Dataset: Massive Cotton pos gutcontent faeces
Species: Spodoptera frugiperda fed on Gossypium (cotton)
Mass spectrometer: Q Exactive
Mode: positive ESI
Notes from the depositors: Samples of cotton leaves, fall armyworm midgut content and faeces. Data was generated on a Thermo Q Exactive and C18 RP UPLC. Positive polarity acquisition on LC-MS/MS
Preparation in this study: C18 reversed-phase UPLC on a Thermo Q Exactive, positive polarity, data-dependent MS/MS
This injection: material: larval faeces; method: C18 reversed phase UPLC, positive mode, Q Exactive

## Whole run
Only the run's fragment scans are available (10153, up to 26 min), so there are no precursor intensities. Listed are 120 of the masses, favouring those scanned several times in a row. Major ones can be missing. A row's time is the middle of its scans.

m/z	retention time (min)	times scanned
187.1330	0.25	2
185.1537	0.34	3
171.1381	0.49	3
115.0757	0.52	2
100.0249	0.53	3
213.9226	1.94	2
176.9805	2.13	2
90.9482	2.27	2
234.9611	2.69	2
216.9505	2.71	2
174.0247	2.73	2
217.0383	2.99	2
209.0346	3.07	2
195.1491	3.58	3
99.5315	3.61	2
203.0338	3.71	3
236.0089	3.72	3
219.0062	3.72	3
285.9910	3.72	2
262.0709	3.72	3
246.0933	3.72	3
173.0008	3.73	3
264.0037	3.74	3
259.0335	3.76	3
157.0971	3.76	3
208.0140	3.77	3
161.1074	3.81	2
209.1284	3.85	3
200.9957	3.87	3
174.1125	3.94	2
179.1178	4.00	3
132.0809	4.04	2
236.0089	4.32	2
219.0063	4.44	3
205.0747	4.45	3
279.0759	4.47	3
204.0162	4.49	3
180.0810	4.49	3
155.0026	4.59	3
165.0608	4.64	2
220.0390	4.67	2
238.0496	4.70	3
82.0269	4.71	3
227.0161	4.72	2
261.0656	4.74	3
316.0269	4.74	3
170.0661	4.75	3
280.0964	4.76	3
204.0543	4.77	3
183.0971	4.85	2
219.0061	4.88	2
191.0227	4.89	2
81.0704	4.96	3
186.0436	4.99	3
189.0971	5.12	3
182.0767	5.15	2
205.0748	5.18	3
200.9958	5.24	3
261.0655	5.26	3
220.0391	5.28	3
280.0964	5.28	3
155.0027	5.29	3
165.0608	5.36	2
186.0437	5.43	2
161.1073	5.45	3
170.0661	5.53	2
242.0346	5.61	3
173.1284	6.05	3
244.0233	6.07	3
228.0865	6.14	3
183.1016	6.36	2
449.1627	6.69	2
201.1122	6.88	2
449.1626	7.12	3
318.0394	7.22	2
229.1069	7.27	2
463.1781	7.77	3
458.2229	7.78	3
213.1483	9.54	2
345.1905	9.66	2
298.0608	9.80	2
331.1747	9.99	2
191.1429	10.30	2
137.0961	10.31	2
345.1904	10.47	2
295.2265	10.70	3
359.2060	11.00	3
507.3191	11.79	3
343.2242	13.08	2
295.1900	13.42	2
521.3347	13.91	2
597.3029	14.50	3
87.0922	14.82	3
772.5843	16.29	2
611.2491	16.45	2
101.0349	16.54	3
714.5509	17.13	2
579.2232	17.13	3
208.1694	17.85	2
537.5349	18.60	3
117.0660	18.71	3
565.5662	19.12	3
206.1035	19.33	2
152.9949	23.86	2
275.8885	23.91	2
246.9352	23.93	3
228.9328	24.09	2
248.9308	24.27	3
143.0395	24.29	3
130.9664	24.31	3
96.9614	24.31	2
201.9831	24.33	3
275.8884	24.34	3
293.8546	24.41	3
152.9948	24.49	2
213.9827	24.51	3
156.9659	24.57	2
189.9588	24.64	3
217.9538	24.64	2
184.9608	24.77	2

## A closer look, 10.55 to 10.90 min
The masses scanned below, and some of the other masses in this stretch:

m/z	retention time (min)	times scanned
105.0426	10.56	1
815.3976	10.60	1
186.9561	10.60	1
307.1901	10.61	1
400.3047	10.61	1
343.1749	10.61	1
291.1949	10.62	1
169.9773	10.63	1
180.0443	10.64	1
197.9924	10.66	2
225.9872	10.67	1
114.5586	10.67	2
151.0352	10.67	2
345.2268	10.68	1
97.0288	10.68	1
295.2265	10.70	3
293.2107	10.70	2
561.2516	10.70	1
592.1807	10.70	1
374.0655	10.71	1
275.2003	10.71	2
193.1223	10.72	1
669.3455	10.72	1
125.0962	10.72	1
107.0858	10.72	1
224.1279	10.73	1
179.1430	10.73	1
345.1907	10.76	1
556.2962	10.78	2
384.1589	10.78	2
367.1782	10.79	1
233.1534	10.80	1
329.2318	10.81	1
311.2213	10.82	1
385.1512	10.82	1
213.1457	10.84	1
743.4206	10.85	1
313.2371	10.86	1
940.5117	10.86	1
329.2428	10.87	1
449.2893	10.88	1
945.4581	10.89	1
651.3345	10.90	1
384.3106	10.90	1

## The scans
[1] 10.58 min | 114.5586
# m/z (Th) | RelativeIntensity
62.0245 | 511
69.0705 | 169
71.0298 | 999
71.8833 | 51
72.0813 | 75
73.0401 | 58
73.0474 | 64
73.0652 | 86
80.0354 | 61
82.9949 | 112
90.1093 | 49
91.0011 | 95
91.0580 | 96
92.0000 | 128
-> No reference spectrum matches. No formula scored well.

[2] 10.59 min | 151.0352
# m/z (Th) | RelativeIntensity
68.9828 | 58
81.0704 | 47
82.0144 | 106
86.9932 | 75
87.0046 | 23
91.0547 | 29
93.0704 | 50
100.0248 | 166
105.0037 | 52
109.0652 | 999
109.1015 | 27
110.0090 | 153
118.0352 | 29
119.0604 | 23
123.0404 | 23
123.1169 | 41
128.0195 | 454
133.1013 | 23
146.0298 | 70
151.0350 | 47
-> Likely magnesium adduct ion: MgC5H7N2O2+. This scan alone may not settle the call. Estimated probability 0.77.

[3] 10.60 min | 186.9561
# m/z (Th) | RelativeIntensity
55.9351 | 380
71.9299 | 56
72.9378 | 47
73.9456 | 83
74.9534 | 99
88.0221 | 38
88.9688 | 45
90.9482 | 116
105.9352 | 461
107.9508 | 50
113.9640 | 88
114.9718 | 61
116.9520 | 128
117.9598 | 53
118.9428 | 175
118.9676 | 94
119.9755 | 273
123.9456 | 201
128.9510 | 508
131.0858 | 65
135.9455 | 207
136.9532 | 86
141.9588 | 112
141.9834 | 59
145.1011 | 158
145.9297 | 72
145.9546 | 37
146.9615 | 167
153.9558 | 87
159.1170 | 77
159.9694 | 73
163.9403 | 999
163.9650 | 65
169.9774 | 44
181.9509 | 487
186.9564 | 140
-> Likely inorganic or metal-containing ion. Estimated probability 0.80.

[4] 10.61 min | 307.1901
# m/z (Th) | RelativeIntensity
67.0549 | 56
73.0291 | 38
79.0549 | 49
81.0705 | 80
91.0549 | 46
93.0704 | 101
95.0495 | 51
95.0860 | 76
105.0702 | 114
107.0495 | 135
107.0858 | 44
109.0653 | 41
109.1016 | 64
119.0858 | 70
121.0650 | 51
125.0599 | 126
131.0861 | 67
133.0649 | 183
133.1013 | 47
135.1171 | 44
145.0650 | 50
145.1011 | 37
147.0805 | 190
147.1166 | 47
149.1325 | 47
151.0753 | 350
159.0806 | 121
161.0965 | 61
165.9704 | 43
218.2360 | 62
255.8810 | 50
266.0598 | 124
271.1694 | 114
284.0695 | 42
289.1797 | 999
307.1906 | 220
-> Composition C18H27O4+; not identified further. Estimated probability 0.99.
Fragment ions: 67.0549 = C5H7+; 79.0549 = C6H7+; 81.0705 = C6H9+; 91.0549 = C7H7+; 93.0704 = C7H9+; 95.0495 = C6H7O+; 95.0860 = C7H11+; 105.0702 = C8H9+; 107.0495 = C7H7O+; 107.0858 = C8H11+; 109.0653 = C7H9O+; 109.1016 = C8H13+; 119.0858 = C9H11+; 121.0650 = C8H9O+; 125.0599 = C7H9O2+; 131.0861 = C10H11+; 133.0649 = C9H9O+; 133.1013 = C10H13+; 135.1171 = C10H15+; 145.0650 = C10H9O+; 147.0805 = C10H11O+; 147.1166 = C11H15+; 149.1325 = C11H17+; 151.0753 = C9H11O2+; 159.0806 = C11H11O+; 161.0965 = C11H13O+; 271.1694 = C18H23O2+ loss of 2 H2O; 289.1797 = C18H25O3+ loss of H2O; 307.1906 = C18H27O4+ precursor

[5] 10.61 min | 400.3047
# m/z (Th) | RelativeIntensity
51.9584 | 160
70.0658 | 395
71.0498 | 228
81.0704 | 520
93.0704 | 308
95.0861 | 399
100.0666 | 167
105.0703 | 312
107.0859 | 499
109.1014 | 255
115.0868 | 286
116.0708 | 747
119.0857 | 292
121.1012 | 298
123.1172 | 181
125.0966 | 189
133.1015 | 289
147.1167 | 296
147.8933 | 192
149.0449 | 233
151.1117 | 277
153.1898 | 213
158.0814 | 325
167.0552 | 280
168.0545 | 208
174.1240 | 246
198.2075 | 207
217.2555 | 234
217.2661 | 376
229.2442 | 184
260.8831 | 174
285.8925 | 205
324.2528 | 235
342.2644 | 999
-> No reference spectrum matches. Candidate ion formulas, none certain: C22H42NO5+, score 0.37. Low-mass fragments fit 174.1240 C7H16N3O2+, 158.0814 C7H12NO3+, 149.0449 C5H9O5+, 147.1167 C11H15+, 133.1015 C10H13+, 125.0966 C8H13O+, 123.1172 C9H15+, 121.1012 C9H13+, 119.0857 C9H11+, 116.0708 C5H10NO2+, 115.0868 C5H11N2O+, 109.1014 C8H13+, 107.0859 C8H11+, 105.0703 C8H9+, 95.0861 C7H11+, 93.0704 C7H9+, 81.0704 C6H9+, 71.0498 C4H7O+, 70.0658 C4H8N+.

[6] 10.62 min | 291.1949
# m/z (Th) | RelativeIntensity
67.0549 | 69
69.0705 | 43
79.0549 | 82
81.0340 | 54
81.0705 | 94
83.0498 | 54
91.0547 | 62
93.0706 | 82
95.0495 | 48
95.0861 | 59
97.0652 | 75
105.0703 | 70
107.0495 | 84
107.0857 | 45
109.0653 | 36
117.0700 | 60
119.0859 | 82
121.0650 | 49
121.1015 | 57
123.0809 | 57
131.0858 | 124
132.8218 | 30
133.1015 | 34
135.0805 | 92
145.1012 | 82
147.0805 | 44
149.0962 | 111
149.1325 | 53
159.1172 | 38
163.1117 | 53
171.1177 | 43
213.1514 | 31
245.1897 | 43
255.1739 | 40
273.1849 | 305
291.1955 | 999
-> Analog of 8-[3-oxo-2-[(E)-pent-2-enyl]cyclopenten-1-yl]octanoic acid (CCC=CCC1=C(CCCCCCCC(=O)O)CCC1=O); mass difference -2.0157, -H2. Ion C18H27O3+, neutral C18H26O3. Reads as two fewer hydrogens (one more ring or double bond). The formula is firmer than the structure.
Fragment ions: 79.0549 = C6H7+; 81.0705 = C6H9+; 91.0547 = C7H7+; 93.0706 = C7H9+; 95.0495 = C6H7O+; 95.0861 = C7H11+; 97.0652 = C6H9O+; 105.0703 = C8H9+; 107.0495 = C7H7O+; 107.0857 = C8H11+; 109.0653 = C7H9O+; 117.0700 = C9H9+; 119.0859 = C9H11+; 121.0650 = C8H9O+; 121.1015 = C9H13+; 123.0809 = C8H11O+; 131.0858 = C10H11+; 133.1015 = C10H13+; 135.0805 = C9H11O+; 145.1012 = C11H13+; 147.0805 = C10H11O+; 149.0962 = C10H13O+; 149.1325 = C11H17+; 159.1172 = C12H15+; 163.1117 = C11H15O+; 171.1177 = C13H15+; 245.1897 = C17H25O+ loss of CH2O2; 273.1849 = C18H25O2+ loss of H2O; 291.1955 = C18H27O3+ precursor

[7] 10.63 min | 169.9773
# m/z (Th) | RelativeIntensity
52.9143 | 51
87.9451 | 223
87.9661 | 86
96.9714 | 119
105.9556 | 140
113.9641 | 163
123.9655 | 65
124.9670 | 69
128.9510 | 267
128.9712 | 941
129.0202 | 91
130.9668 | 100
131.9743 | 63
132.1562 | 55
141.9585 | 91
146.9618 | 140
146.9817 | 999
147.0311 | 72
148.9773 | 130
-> Likely inorganic or metal-containing ion. Estimated probability 0.80.

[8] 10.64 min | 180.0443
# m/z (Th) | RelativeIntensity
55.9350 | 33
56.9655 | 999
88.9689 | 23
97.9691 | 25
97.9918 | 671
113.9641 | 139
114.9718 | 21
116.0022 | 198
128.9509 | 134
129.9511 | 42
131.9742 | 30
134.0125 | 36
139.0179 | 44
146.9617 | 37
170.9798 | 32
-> Likely calcium adduct ion: CaC6H10N3O+. Estimated probability 0.94.

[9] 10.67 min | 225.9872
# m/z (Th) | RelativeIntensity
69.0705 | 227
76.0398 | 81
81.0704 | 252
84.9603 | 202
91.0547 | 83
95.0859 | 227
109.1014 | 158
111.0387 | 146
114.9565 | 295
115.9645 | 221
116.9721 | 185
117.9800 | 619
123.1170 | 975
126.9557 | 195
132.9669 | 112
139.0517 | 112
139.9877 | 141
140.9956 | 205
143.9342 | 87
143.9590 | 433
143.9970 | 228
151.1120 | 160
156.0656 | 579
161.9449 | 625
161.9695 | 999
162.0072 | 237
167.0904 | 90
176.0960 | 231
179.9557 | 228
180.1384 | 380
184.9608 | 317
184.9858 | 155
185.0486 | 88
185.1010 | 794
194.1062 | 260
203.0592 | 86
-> Likely inorganic or metal-containing ion. This scan alone may not settle the call. Estimated probability 0.78.

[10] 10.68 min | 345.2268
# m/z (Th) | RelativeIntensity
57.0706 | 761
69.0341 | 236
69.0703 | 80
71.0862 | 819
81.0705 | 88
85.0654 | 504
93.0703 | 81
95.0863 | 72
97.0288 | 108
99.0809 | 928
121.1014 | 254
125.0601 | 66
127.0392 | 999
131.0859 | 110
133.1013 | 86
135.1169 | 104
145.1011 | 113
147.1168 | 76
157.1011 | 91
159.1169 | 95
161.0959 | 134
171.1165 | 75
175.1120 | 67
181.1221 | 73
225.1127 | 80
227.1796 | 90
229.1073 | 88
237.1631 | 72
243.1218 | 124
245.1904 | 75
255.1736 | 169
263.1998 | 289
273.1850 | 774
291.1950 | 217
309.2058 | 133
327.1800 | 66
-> C18H33O6+; most likely C18H32O6 as [M+H]+. No structure assigned. Estimated probability 0.84.
Ranked candidates for C18H32O6 [M+H]+: delta14-10-PhytoF, CCC(O)C=CC1OC(C(O)CCCCCCCC(=O)O)CC1O: 0.07; FA 18:2+4O, CCC(O)C1CC(O)C(C=CC(O)CCCCCCCC(=O)O)O1: 0.06; not listed: 0.87
Fragment ions: 57.0706 = C4H9+; 69.0341 = C4H5O+; 69.0703 = C5H9+; 71.0862 = C5H11+; 81.0705 = C6H9+; 85.0654 = C5H9O+; 93.0703 = C7H9+; 95.0863 = C7H11+; 97.0288 = C5H5O2+; 99.0809 = C6H11O+; 121.1014 = C9H13+; 125.0601 = C7H9O2+; 127.0392 = C6H7O3+; 131.0859 = C10H11+; 133.1013 = C10H13+; 135.1169 = C10H15+; 145.1011 = C11H13+; 147.1168 = C11H15+; 157.1011 = C12H13+; 159.1169 = C12H15+; 161.0959 = C11H13O+; 171.1165 = C13H15+; 175.1120 = C12H15O+; 181.1221 = C11H17O2+; 227.1796 = C17H23+; 229.1073 = C11H17O5+; 245.1904 = C17H25O+; 273.1850 = C18H25O2+; 309.2058 = C18H29O4+ loss of 2 H2O

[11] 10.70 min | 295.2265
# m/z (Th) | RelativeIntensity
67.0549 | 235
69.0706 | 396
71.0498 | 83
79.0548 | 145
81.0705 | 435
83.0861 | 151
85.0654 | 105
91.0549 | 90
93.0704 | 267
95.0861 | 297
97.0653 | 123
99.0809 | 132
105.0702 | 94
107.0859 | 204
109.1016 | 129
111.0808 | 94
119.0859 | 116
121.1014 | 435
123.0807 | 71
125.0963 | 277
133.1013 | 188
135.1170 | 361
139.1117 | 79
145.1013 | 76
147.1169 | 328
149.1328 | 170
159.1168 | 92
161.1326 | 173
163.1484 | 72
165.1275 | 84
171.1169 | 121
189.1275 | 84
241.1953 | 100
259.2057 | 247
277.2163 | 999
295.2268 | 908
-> Composition C18H31O3+; not identified further. Estimated probability 1.00.
Fragment ions: 67.0549 = C5H7+; 69.0706 = C5H9+; 71.0498 = C4H7O+; 79.0548 = C6H7+; 81.0705 = C6H9+; 83.0861 = C6H11+; 85.0654 = C5H9O+; 91.0549 = C7H7+; 93.0704 = C7H9+; 95.0861 = C7H11+; 97.0653 = C6H9O+; 99.0809 = C6H11O+; 105.0702 = C8H9+; 107.0859 = C8H11+; 109.1016 = C8H13+; 111.0808 = C7H11O+; 119.0859 = C9H11+; 121.1014 = C9H13+; 123.0807 = C8H11O+; 125.0963 = C8H13O+; 133.1013 = C10H13+; 135.1170 = C10H15+; 139.1117 = C9H15O+; 145.1013 = C11H13+; 147.1169 = C11H15+; 149.1328 = C11H17+; 159.1168 = C12H15+; 161.1326 = C12H17+; 163.1484 = C12H19+; 165.1275 = C11H17O+; 241.1953 = C18H25+ loss of 3 H2O; 259.2057 = C18H27O+ loss of 2 H2O; 277.2163 = C18H29O2+ loss of H2O; 295.2268 = C18H31O3+ precursor

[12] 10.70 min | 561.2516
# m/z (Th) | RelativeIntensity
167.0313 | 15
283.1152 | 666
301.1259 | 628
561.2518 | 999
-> Tentative composition C24H42NaO13+. Estimated probability 0.60.
Ranked candidates for C24H42O13 [M+Na]+: CC(O)C(C)C(=O)OCC1OC(OC2OC(COC(=O)C(C)C(C)O)C(C)C(O)C2O)C(O)C(O)C1C: 0.25; CCCCCC(=O)OCC1OC(OC2OC(COC(=O)CCCCC)C(O)C(O)C2O)C(O)C(O)C1O: 0.04; not listed: 0.71
Fragment ions: 283.1152 = C12H20NaO6+; 301.1259 = C12H22NaO7+; 561.2518 = C24H42NaO13+ precursor

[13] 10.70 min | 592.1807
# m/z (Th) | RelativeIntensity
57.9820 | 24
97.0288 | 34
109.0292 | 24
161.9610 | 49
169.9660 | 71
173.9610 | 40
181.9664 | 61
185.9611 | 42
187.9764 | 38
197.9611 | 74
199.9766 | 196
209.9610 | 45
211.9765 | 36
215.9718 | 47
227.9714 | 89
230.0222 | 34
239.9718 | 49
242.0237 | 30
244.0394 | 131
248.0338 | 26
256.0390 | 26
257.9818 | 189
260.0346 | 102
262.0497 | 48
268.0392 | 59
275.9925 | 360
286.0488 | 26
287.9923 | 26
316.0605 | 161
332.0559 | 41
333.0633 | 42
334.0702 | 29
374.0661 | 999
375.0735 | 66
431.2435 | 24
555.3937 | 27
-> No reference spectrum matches. Candidate ion formulas, none certain: C23H34N3O13S+, score 0.83. If C23H34N3O13S+: assigned product ions: 374.0661 C13H16N3O8S+, 332.0559 C11H14N3O7S+, 275.9925 C7H6N3O7S+, 257.9818 C7H4N3O6S+, 185.9611 C4N3O4S+, 169.9660 C4N3O3S+.

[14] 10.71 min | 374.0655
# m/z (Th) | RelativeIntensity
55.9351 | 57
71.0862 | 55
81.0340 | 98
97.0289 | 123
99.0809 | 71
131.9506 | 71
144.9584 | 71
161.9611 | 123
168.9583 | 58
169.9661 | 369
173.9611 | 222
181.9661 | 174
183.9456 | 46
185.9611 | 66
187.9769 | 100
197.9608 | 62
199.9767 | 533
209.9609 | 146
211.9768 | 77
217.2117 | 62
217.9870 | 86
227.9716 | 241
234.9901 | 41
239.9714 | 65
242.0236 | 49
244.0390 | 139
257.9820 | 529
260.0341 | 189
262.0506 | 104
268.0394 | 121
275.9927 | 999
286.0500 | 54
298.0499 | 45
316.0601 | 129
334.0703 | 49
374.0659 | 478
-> Likely iron adduct ion: FeC14H22O8+. Estimated probability 0.83.

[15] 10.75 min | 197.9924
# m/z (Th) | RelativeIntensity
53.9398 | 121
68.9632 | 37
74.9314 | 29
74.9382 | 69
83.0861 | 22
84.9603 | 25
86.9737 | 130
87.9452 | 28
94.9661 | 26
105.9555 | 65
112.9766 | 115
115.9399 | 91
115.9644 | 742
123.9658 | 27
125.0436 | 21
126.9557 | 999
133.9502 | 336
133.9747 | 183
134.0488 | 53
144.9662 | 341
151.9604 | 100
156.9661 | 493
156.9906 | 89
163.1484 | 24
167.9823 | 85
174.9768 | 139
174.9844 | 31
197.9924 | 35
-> Likely inorganic or metal-containing ion. Estimated probability 0.80.

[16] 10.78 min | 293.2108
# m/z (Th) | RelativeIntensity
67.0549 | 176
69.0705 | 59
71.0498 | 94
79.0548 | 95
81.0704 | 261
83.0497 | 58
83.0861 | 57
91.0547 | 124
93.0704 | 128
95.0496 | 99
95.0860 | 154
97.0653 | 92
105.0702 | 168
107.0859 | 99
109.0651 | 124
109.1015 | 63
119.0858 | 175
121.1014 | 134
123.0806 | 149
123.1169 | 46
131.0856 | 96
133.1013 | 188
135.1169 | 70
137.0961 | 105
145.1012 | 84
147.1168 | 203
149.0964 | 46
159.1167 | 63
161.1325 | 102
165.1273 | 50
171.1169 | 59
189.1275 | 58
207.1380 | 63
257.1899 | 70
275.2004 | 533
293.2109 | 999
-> Composition C18H29O3+; not identified further. Estimated probability 1.00.
Fragment ions: 67.0549 = C5H7+; 69.0705 = C5H9+; 71.0498 = C4H7O+; 79.0548 = C6H7+; 81.0704 = C6H9+; 83.0497 = C5H7O+; 83.0861 = C6H11+; 91.0547 = C7H7+; 93.0704 = C7H9+; 95.0496 = C6H7O+; 95.0860 = C7H11+; 97.0653 = C6H9O+; 105.0702 = C8H9+; 107.0859 = C8H11+; 109.0651 = C7H9O+; 109.1015 = C8H13+; 119.0858 = C9H11+; 121.1014 = C9H13+; 123.0806 = C8H11O+; 123.1169 = C9H15+; 131.0856 = C10H11+; 133.1013 = C10H13+; 135.1169 = C10H15+; 137.0961 = C9H13O+; 145.1012 = C11H13+; 147.1168 = C11H15+; 149.0964 = C10H13O+; 159.1167 = C12H15+; 161.1325 = C12H17+; 165.1273 = C11H17O+; 189.1275 = C13H17O+; 207.1380 = C13H19O2+ loss of C5H10O; 257.1899 = C18H25O+ loss of 2 H2O; 275.2004 = C18H27O2+ loss of H2O; 293.2109 = C18H29O3+ precursor

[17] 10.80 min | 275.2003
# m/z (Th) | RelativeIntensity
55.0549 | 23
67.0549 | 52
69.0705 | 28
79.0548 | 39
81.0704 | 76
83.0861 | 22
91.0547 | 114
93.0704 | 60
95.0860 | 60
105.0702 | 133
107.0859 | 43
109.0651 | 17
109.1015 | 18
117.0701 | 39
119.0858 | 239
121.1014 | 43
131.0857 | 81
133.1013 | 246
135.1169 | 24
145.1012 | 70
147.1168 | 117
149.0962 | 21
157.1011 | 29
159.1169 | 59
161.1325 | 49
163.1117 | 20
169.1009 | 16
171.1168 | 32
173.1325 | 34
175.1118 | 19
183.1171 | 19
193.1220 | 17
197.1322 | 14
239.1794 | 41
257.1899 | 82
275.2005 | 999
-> Composition C18H27O2+; not identified further. Estimated probability 1.00. Likely class: Fatty Acyls.
Fragment ions: 55.0549 = C4H7+; 67.0549 = C5H7+; 69.0705 = C5H9+; 79.0548 = C6H7+; 81.0704 = C6H9+; 83.0861 = C6H11+; 91.0547 = C7H7+; 93.0704 = C7H9+; 95.0860 = C7H11+; 105.0702 = C8H9+; 107.0859 = C8H11+; 109.0651 = C7H9O+; 109.1015 = C8H13+; 117.0701 = C9H9+; 119.0858 = C9H11+; 121.1014 = C9H13+; 131.0857 = C10H11+; 133.1013 = C10H13+; 135.1169 = C10H15+; 145.1012 = C11H13+; 147.1168 = C11H15+; 149.0962 = C10H13O+; 157.1011 = C12H13+; 159.1169 = C12H15+; 161.1325 = C12H17+; 163.1117 = C11H15O+; 171.1168 = C13H15+; 173.1325 = C13H17+; 175.1118 = C12H15O+; 193.1220 = C12H17O2+ loss of C6H10; 197.1322 = C15H17+; 239.1794 = C18H23+ loss of 2 H2O; 257.1899 = C18H25O+ loss of H2O; 275.2005 = C18H27O2+ precursor

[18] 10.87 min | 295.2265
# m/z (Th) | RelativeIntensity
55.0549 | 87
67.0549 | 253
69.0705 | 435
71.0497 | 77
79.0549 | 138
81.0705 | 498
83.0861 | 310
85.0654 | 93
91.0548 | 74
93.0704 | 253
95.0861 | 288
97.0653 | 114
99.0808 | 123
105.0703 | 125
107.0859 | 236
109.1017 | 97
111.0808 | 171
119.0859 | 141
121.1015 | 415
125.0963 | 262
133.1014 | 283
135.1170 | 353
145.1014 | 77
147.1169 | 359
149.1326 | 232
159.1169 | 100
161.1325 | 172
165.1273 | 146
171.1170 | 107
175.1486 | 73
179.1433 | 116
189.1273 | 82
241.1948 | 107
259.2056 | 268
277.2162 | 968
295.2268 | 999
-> Composition C18H31O3+; not identified further. Estimated probability 1.00.
Fragment ions: 55.0549 = C4H7+; 67.0549 = C5H7+; 69.0705 = C5H9+; 71.0497 = C4H7O+; 79.0549 = C6H7+; 81.0705 = C6H9+; 83.0861 = C6H11+; 85.0654 = C5H9O+; 91.0548 = C7H7+; 93.0704 = C7H9+; 95.0861 = C7H11+; 97.0653 = C6H9O+; 99.0808 = C6H11O+; 105.0703 = C8H9+; 107.0859 = C8H11+; 109.1017 = C8H13+; 111.0808 = C7H11O+; 119.0859 = C9H11+; 121.1015 = C9H13+; 125.0963 = C8H13O+; 133.1014 = C10H13+; 135.1170 = C10H15+; 145.1014 = C11H13+; 147.1169 = C11H15+; 149.1326 = C11H17+; 159.1169 = C12H15+; 161.1325 = C12H17+; 165.1273 = C11H17O+; 175.1486 = C13H19+; 179.1433 = C12H19O+; 241.1948 = C18H25+ loss of 3 H2O; 259.2056 = C18H27O+ loss of 2 H2O; 277.2162 = C18H29O2+ loss of H2O; 295.2268 = C18H31O3+ precursor

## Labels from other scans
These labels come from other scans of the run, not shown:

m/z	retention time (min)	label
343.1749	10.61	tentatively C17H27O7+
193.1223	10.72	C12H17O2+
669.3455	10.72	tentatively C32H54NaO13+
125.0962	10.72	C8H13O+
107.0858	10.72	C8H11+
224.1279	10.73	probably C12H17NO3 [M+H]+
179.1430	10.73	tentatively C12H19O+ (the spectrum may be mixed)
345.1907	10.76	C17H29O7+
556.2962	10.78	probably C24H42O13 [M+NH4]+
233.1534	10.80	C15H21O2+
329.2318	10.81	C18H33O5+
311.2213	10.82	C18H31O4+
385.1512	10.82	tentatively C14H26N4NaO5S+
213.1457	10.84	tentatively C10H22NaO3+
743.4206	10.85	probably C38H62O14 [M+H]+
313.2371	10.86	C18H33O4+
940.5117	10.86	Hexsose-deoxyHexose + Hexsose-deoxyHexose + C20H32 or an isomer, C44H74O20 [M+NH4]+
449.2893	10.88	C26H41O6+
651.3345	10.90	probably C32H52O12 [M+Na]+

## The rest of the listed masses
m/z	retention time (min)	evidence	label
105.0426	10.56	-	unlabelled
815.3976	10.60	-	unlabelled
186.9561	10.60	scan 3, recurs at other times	probably an inorganic or metal-containing ion (perhaps background, or a peak's tail)
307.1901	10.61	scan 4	C18H27O4+
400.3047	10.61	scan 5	unlabelled
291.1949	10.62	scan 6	C18H27O3+
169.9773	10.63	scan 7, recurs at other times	probably an inorganic or metal-containing ion (perhaps background, or a peak's tail)
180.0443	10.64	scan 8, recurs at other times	probably a calcium adduct ion (perhaps background, or a peak's tail)
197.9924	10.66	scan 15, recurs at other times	probably an inorganic or metal-containing ion (perhaps background, or a peak's tail)
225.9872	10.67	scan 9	probably an inorganic or metal-containing ion
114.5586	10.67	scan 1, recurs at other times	unlabelled (perhaps background, or a peak's tail)
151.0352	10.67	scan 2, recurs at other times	probably a magnesium adduct ion (perhaps background, or a peak's tail)
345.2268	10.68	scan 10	probably C18H32O6 [M+H]+
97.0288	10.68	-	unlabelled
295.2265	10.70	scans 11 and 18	C18H31O3+
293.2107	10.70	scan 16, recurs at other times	C18H29O3+ (perhaps background, or a peak's tail)
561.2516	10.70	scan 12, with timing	probably [M+Na]+ of the molecule that gives 556.2962 (C24H42O13)
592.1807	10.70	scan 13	unlabelled
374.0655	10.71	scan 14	probably an iron adduct ion
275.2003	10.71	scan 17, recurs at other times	C18H27O2+ (perhaps background, or a peak's tail)
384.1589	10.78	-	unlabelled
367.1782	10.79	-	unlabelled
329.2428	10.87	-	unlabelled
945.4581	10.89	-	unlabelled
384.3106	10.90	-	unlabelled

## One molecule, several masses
- At 10.78 min, 2 masses probably come from one molecule, C24H42O13: 556.2962 [M+NH4]+ and 561.2516 [M+Na]+.